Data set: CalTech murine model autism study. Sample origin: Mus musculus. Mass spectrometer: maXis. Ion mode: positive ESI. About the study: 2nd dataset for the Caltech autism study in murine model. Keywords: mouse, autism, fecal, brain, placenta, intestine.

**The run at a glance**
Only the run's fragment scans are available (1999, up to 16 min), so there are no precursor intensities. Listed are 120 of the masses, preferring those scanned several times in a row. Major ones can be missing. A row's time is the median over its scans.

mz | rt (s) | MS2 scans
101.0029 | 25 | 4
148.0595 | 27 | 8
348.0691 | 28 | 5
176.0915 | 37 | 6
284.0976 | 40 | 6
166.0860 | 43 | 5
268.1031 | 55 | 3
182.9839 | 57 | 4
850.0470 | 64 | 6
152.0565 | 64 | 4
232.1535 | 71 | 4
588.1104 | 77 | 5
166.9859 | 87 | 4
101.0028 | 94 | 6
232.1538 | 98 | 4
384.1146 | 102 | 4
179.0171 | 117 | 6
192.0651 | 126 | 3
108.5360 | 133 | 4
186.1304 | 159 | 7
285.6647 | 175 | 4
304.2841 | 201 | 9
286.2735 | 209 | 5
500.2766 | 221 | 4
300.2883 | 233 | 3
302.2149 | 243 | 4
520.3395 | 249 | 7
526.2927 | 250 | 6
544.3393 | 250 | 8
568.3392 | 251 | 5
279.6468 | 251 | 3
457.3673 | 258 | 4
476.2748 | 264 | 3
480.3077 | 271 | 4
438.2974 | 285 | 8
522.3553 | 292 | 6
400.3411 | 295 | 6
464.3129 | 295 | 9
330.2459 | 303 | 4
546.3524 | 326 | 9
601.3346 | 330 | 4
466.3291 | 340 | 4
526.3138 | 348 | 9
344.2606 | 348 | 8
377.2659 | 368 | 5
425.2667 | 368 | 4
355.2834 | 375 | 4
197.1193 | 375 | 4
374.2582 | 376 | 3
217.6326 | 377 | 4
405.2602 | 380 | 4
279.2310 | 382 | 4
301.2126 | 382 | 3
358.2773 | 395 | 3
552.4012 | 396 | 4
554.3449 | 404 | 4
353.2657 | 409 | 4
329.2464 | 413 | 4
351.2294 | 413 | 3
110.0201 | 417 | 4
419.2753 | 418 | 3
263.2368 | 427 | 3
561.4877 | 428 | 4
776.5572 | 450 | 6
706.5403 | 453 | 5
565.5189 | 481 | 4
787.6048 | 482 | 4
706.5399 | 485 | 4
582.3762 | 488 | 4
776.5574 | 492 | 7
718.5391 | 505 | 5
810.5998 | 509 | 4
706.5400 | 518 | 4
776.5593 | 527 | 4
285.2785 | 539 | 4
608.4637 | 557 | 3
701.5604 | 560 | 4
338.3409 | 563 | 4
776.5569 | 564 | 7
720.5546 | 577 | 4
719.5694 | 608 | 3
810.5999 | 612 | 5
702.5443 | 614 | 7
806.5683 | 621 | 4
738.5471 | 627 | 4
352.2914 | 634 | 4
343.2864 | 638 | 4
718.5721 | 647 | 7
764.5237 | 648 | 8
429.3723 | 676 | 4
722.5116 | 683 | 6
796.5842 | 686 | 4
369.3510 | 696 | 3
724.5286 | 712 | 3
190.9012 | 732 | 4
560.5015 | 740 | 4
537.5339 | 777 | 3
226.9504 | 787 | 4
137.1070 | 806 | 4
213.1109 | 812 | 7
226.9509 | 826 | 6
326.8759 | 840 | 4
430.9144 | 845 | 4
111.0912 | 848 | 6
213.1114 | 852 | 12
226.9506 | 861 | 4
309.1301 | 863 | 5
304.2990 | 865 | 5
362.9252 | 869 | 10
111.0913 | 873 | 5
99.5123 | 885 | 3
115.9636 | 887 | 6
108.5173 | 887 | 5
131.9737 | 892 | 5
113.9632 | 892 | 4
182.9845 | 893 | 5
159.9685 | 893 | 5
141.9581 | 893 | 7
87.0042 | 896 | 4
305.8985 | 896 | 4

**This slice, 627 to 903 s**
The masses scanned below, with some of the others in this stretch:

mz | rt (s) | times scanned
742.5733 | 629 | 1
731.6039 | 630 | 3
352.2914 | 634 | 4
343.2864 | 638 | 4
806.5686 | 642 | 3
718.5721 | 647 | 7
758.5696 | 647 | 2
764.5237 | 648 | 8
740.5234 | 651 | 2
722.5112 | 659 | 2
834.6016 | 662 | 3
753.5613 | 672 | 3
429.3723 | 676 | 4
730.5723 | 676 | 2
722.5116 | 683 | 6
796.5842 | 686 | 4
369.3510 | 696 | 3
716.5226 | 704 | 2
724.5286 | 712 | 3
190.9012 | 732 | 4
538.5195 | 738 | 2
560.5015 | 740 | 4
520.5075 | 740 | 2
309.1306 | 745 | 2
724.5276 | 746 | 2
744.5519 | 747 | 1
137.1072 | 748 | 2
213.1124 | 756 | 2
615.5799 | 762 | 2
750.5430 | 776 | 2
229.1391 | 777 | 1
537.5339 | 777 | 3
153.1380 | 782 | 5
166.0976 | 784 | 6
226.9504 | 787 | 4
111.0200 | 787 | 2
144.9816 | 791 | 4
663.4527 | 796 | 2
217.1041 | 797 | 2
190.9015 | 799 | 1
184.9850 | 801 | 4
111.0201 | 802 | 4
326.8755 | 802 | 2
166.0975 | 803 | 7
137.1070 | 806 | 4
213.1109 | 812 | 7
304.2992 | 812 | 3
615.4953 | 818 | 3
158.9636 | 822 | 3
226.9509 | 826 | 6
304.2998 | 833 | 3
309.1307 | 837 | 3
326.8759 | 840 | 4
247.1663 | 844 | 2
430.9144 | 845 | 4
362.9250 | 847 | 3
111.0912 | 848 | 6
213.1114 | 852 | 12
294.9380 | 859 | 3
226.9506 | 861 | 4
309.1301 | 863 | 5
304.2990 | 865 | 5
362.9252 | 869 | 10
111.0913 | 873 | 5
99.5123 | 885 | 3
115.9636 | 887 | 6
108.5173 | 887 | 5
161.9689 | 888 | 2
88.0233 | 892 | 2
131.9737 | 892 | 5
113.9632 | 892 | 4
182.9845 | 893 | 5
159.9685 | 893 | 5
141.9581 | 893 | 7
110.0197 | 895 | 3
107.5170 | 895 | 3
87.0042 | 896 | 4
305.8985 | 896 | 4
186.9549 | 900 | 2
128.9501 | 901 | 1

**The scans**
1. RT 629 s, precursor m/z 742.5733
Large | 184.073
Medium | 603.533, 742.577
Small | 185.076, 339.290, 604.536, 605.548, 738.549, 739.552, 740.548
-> C42H81NO7P+; most likely C42H80NO7P as [M+H]+. No structure assigned. Likely class: Glycerophospholipids.
Peak assignments:
- 184.073: C5H15NO4P+
- 603.533: C39H71O4+
- 605.548: C39H73O4+
- 742.577: precursor

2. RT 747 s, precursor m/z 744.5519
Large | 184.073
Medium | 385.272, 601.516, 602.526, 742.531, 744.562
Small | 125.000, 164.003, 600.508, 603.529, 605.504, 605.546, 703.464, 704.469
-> Tentative composition C41H79NO8P+.
Peak assignments:
- 125.000: C2H6O4P+
- 184.073: C5H15NO4P+
- 600.508: C35H71NO4P+
- 601.516: C39H69O4+
- 602.526: C35H73NO4P+
- 605.504: C38H70O3P+
- 605.546: C39H73O4+

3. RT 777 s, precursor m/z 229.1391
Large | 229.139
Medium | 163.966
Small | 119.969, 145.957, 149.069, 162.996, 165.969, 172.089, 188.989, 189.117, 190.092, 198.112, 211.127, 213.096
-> Mass differences fit H2O to 211.127. No formula scored well. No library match.

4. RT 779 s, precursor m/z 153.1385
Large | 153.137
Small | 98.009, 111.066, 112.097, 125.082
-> Ion formula C9H17N2+; adduct and structure open. A better scan would help confirm this.

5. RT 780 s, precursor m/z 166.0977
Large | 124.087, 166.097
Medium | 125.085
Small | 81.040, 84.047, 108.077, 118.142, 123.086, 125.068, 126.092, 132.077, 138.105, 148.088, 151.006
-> Ion formula C8H12N3O+; adduct and structure open. A better scan would help confirm this.

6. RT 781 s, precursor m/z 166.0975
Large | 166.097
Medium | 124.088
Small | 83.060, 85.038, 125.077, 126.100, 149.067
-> C8H12N3O+; most likely C8H11N3O as [M+H]+. No structure assigned.

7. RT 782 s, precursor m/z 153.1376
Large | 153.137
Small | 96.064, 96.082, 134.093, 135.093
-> Tentative composition C9H17N2+.

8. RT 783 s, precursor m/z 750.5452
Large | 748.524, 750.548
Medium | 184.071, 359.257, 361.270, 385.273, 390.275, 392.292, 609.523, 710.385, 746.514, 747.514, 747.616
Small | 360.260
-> Tentative composition C43H77NO7P+. Likely class: Glycerophospholipids.
Peak assignments:
- 184.071: C5H15NO4P+
- 359.257: C23H35O3+
- 361.270: C23H37O3+
- 609.523: C41H69O3+
- 750.548: precursor

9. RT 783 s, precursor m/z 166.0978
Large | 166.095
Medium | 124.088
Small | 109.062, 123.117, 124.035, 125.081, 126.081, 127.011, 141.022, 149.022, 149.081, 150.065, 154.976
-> Ion formula C8H12N3O+; adduct and structure open. A better scan would help confirm this.

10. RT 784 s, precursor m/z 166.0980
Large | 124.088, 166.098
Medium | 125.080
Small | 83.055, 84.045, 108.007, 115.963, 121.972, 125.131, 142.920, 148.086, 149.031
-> Ion formula C8H12N3O+; adduct and structure open. A better scan would help confirm this.

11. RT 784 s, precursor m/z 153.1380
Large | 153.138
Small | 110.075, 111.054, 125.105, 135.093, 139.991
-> Tentative composition C9H17N2+.

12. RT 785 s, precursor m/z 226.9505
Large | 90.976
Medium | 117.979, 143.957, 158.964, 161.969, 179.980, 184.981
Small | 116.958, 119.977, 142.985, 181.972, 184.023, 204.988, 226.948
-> Likely salt cluster ion. A better scan would help confirm this.

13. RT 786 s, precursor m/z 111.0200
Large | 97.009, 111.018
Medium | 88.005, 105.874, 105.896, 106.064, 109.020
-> Tentative composition C2H8O3P+. A better scan would help confirm this.

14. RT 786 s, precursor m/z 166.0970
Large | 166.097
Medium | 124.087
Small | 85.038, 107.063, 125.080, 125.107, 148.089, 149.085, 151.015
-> Ion formula C8H12N3O+; adduct and structure open. A better scan would help confirm this.

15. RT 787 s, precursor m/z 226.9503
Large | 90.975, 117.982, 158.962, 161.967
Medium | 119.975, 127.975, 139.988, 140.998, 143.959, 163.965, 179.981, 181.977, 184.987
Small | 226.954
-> Likely salt cluster ion.

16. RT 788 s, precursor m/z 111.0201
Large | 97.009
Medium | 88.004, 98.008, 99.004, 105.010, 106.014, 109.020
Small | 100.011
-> Tentative composition C2H8O3P+. A better scan would help confirm this.

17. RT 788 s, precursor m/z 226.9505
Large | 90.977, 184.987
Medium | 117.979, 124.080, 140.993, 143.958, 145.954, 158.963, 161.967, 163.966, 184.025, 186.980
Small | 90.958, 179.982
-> Likely salt cluster ion. A better scan would help confirm this.

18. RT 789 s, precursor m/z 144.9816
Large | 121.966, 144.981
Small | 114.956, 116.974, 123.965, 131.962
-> Likely inorganic or metal-containing ion.

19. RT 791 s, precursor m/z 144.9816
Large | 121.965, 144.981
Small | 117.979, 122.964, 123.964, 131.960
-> Likely inorganic or metal-containing ion.

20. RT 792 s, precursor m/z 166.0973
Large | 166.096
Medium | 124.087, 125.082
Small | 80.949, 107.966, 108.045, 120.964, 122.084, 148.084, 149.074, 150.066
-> C8H12N3O+; most likely C8H11N3O as [M+H]+. No structure assigned. A better scan would help confirm this.
Peak assignments:
- 108.045: C6H6NO+
- 124.087: C6H10N3+
- 150.066: C7H8N3O+
- 166.096: precursor
Ranked candidates for C8H11N3O [M+H]+:
- N-(2,5-dimethylpyrimidin-4-yl)acetamide, CC(=O)Nc1nc(C)ncc1C (in silico): 0.07
- CC(=O)Nc1cnc(C)nc1C (in silico): 0.03
- CC(=O)Nc1nc(C)cnc1C (in silico): 0.03
- something else: 0.87

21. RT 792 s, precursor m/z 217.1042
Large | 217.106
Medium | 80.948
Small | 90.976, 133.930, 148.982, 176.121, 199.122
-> Likely inorganic or metal-containing ion.

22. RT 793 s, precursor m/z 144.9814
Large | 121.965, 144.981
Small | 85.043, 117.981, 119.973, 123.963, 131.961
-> Likely inorganic or metal-containing ion.

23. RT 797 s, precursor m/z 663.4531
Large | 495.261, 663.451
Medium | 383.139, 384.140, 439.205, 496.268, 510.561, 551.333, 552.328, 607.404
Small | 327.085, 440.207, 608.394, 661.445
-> C42H64O4P+; most likely C42H63O4P as [M+H]+. No structure assigned.

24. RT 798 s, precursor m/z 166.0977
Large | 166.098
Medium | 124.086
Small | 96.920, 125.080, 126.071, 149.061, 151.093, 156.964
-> Ion formula C8H12N3O+; adduct and structure open. A better scan would help confirm this.
Peak assignments:
- 124.086: C6H10N3+
- 166.098: precursor

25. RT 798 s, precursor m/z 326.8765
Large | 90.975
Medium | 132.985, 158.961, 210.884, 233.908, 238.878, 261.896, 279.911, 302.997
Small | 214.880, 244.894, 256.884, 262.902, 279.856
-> Likely inorganic or metal-containing ion. A better scan would help confirm this.

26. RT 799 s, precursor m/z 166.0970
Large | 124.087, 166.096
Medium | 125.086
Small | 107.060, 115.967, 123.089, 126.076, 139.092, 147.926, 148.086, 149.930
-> Ion formula C8H12N3O+; adduct and structure open. A better scan would help confirm this.
Peak assignments:
- 107.060: C6H7N2+
- 124.087: C6H10N3+
- 148.086: C8H10N3+
- 166.096: precursor

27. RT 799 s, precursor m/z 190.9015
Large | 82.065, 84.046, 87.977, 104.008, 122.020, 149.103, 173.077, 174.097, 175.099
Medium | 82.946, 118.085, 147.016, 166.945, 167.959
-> No formula scored well. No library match.

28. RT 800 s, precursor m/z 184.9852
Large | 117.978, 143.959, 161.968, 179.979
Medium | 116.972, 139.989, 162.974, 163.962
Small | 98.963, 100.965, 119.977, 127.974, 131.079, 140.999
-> Likely inorganic or metal-containing ion.

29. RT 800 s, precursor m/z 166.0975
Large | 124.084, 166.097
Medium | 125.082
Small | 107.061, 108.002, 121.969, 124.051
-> Ion formula C8H12N3O+; adduct and structure open. A better scan would help confirm this.

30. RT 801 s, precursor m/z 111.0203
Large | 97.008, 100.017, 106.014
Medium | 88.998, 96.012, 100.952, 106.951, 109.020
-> Tentative composition C2H8O3P+. A better scan would help confirm this.

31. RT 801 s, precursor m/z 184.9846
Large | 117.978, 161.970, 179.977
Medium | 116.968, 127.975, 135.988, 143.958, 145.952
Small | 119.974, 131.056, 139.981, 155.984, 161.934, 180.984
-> Likely inorganic or metal-containing ion.

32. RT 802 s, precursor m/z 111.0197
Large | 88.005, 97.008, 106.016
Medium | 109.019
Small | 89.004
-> Tentative composition C2H8O3P+. A better scan would help confirm this.

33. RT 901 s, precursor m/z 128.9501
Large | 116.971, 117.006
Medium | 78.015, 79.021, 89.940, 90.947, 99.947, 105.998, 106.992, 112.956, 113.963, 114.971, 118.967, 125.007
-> Tentative composition C2H3Cl2O2+. A better scan would help confirm this. Much of the strong signal is not assigned to this ion.

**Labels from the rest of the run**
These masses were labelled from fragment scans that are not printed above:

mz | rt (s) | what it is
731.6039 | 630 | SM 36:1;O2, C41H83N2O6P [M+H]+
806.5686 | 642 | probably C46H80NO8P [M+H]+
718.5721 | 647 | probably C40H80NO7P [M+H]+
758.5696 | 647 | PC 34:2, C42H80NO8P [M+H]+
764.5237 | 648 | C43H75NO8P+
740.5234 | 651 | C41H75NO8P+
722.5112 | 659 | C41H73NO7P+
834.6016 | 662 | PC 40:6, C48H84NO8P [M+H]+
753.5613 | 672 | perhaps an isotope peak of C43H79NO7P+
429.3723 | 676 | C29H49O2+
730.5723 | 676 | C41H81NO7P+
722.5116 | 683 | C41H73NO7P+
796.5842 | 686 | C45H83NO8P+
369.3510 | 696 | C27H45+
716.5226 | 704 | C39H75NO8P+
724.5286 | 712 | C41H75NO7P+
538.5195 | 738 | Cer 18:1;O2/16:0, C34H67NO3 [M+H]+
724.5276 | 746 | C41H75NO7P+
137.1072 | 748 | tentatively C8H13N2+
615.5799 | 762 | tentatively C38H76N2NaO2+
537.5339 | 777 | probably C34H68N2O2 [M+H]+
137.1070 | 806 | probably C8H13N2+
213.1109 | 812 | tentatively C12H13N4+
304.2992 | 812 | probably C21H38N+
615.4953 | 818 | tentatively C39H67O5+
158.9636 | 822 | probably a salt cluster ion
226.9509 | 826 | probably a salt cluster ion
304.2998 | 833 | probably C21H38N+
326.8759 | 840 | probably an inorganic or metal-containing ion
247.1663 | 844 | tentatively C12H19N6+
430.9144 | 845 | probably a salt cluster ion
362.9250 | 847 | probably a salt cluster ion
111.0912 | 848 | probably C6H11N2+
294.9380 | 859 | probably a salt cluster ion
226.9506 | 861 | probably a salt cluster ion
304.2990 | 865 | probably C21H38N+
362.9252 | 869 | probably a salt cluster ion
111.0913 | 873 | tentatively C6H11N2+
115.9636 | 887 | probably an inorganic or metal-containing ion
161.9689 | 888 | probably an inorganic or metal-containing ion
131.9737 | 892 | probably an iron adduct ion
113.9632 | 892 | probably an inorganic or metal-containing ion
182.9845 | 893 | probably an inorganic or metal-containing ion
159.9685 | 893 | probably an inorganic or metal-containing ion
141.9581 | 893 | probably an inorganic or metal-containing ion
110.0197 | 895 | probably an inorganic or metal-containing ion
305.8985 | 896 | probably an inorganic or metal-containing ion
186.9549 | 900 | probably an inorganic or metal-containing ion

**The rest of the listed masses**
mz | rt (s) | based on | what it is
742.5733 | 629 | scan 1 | probably C42H80NO7P [M+H]+
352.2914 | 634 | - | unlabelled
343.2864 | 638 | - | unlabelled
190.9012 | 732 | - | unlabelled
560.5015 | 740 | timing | probably [M+Na]+ of the molecule that gives 538.5195 (Cer 18:1;O2/16:0)
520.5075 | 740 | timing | probably [M+H-H2O]+ of the molecule that gives 538.5195 (Cer 18:1;O2/16:0)
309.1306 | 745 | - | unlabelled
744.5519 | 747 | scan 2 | tentatively C41H79NO8P+
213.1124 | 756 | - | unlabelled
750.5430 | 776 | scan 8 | tentatively C43H77NO7P+
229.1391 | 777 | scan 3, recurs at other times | unlabelled (perhaps background, or a peak's tail)
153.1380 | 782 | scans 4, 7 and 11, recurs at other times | probably C9H17N2+ (perhaps background, or a peak's tail)
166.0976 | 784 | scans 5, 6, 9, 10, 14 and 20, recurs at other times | probably C8H11N3O [M+H]+ (perhaps background, or a peak's tail)
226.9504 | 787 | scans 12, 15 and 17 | probably a salt cluster ion
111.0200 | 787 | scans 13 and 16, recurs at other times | tentatively C2H8O3P+ (perhaps background, or a peak's tail)
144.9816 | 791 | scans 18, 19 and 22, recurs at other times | probably an inorganic or metal-containing ion (perhaps background, or a peak's tail)
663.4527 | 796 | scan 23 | probably C42H63O4P [M+H]+
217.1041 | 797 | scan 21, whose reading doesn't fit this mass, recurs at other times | unlabelled (perhaps background, or a peak's tail)
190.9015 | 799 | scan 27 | unlabelled
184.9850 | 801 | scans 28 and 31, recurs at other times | probably an inorganic or metal-containing ion (perhaps background, or a peak's tail)
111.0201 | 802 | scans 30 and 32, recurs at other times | tentatively C2H8O3P+ (perhaps background, or a peak's tail)
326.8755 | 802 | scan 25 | probably an inorganic or metal-containing ion
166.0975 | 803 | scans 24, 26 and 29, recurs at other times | probably C8H12N3O+ (perhaps background, or a peak's tail)
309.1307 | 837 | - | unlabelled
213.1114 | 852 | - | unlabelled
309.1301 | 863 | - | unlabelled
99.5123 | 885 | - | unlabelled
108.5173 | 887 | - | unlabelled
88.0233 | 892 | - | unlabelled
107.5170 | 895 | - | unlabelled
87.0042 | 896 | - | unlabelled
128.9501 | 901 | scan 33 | tentatively C2H3Cl2O2+ (the spectrum may be mixed)

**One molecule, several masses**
- At 738 s, 3 masses probably come from one molecule, Cer 18:1;O2/16:0 (C34H67NO3): 538.5195 [M+H]+, 560.5015 [M+Na]+ and 520.5075 [M+H-H2O]+.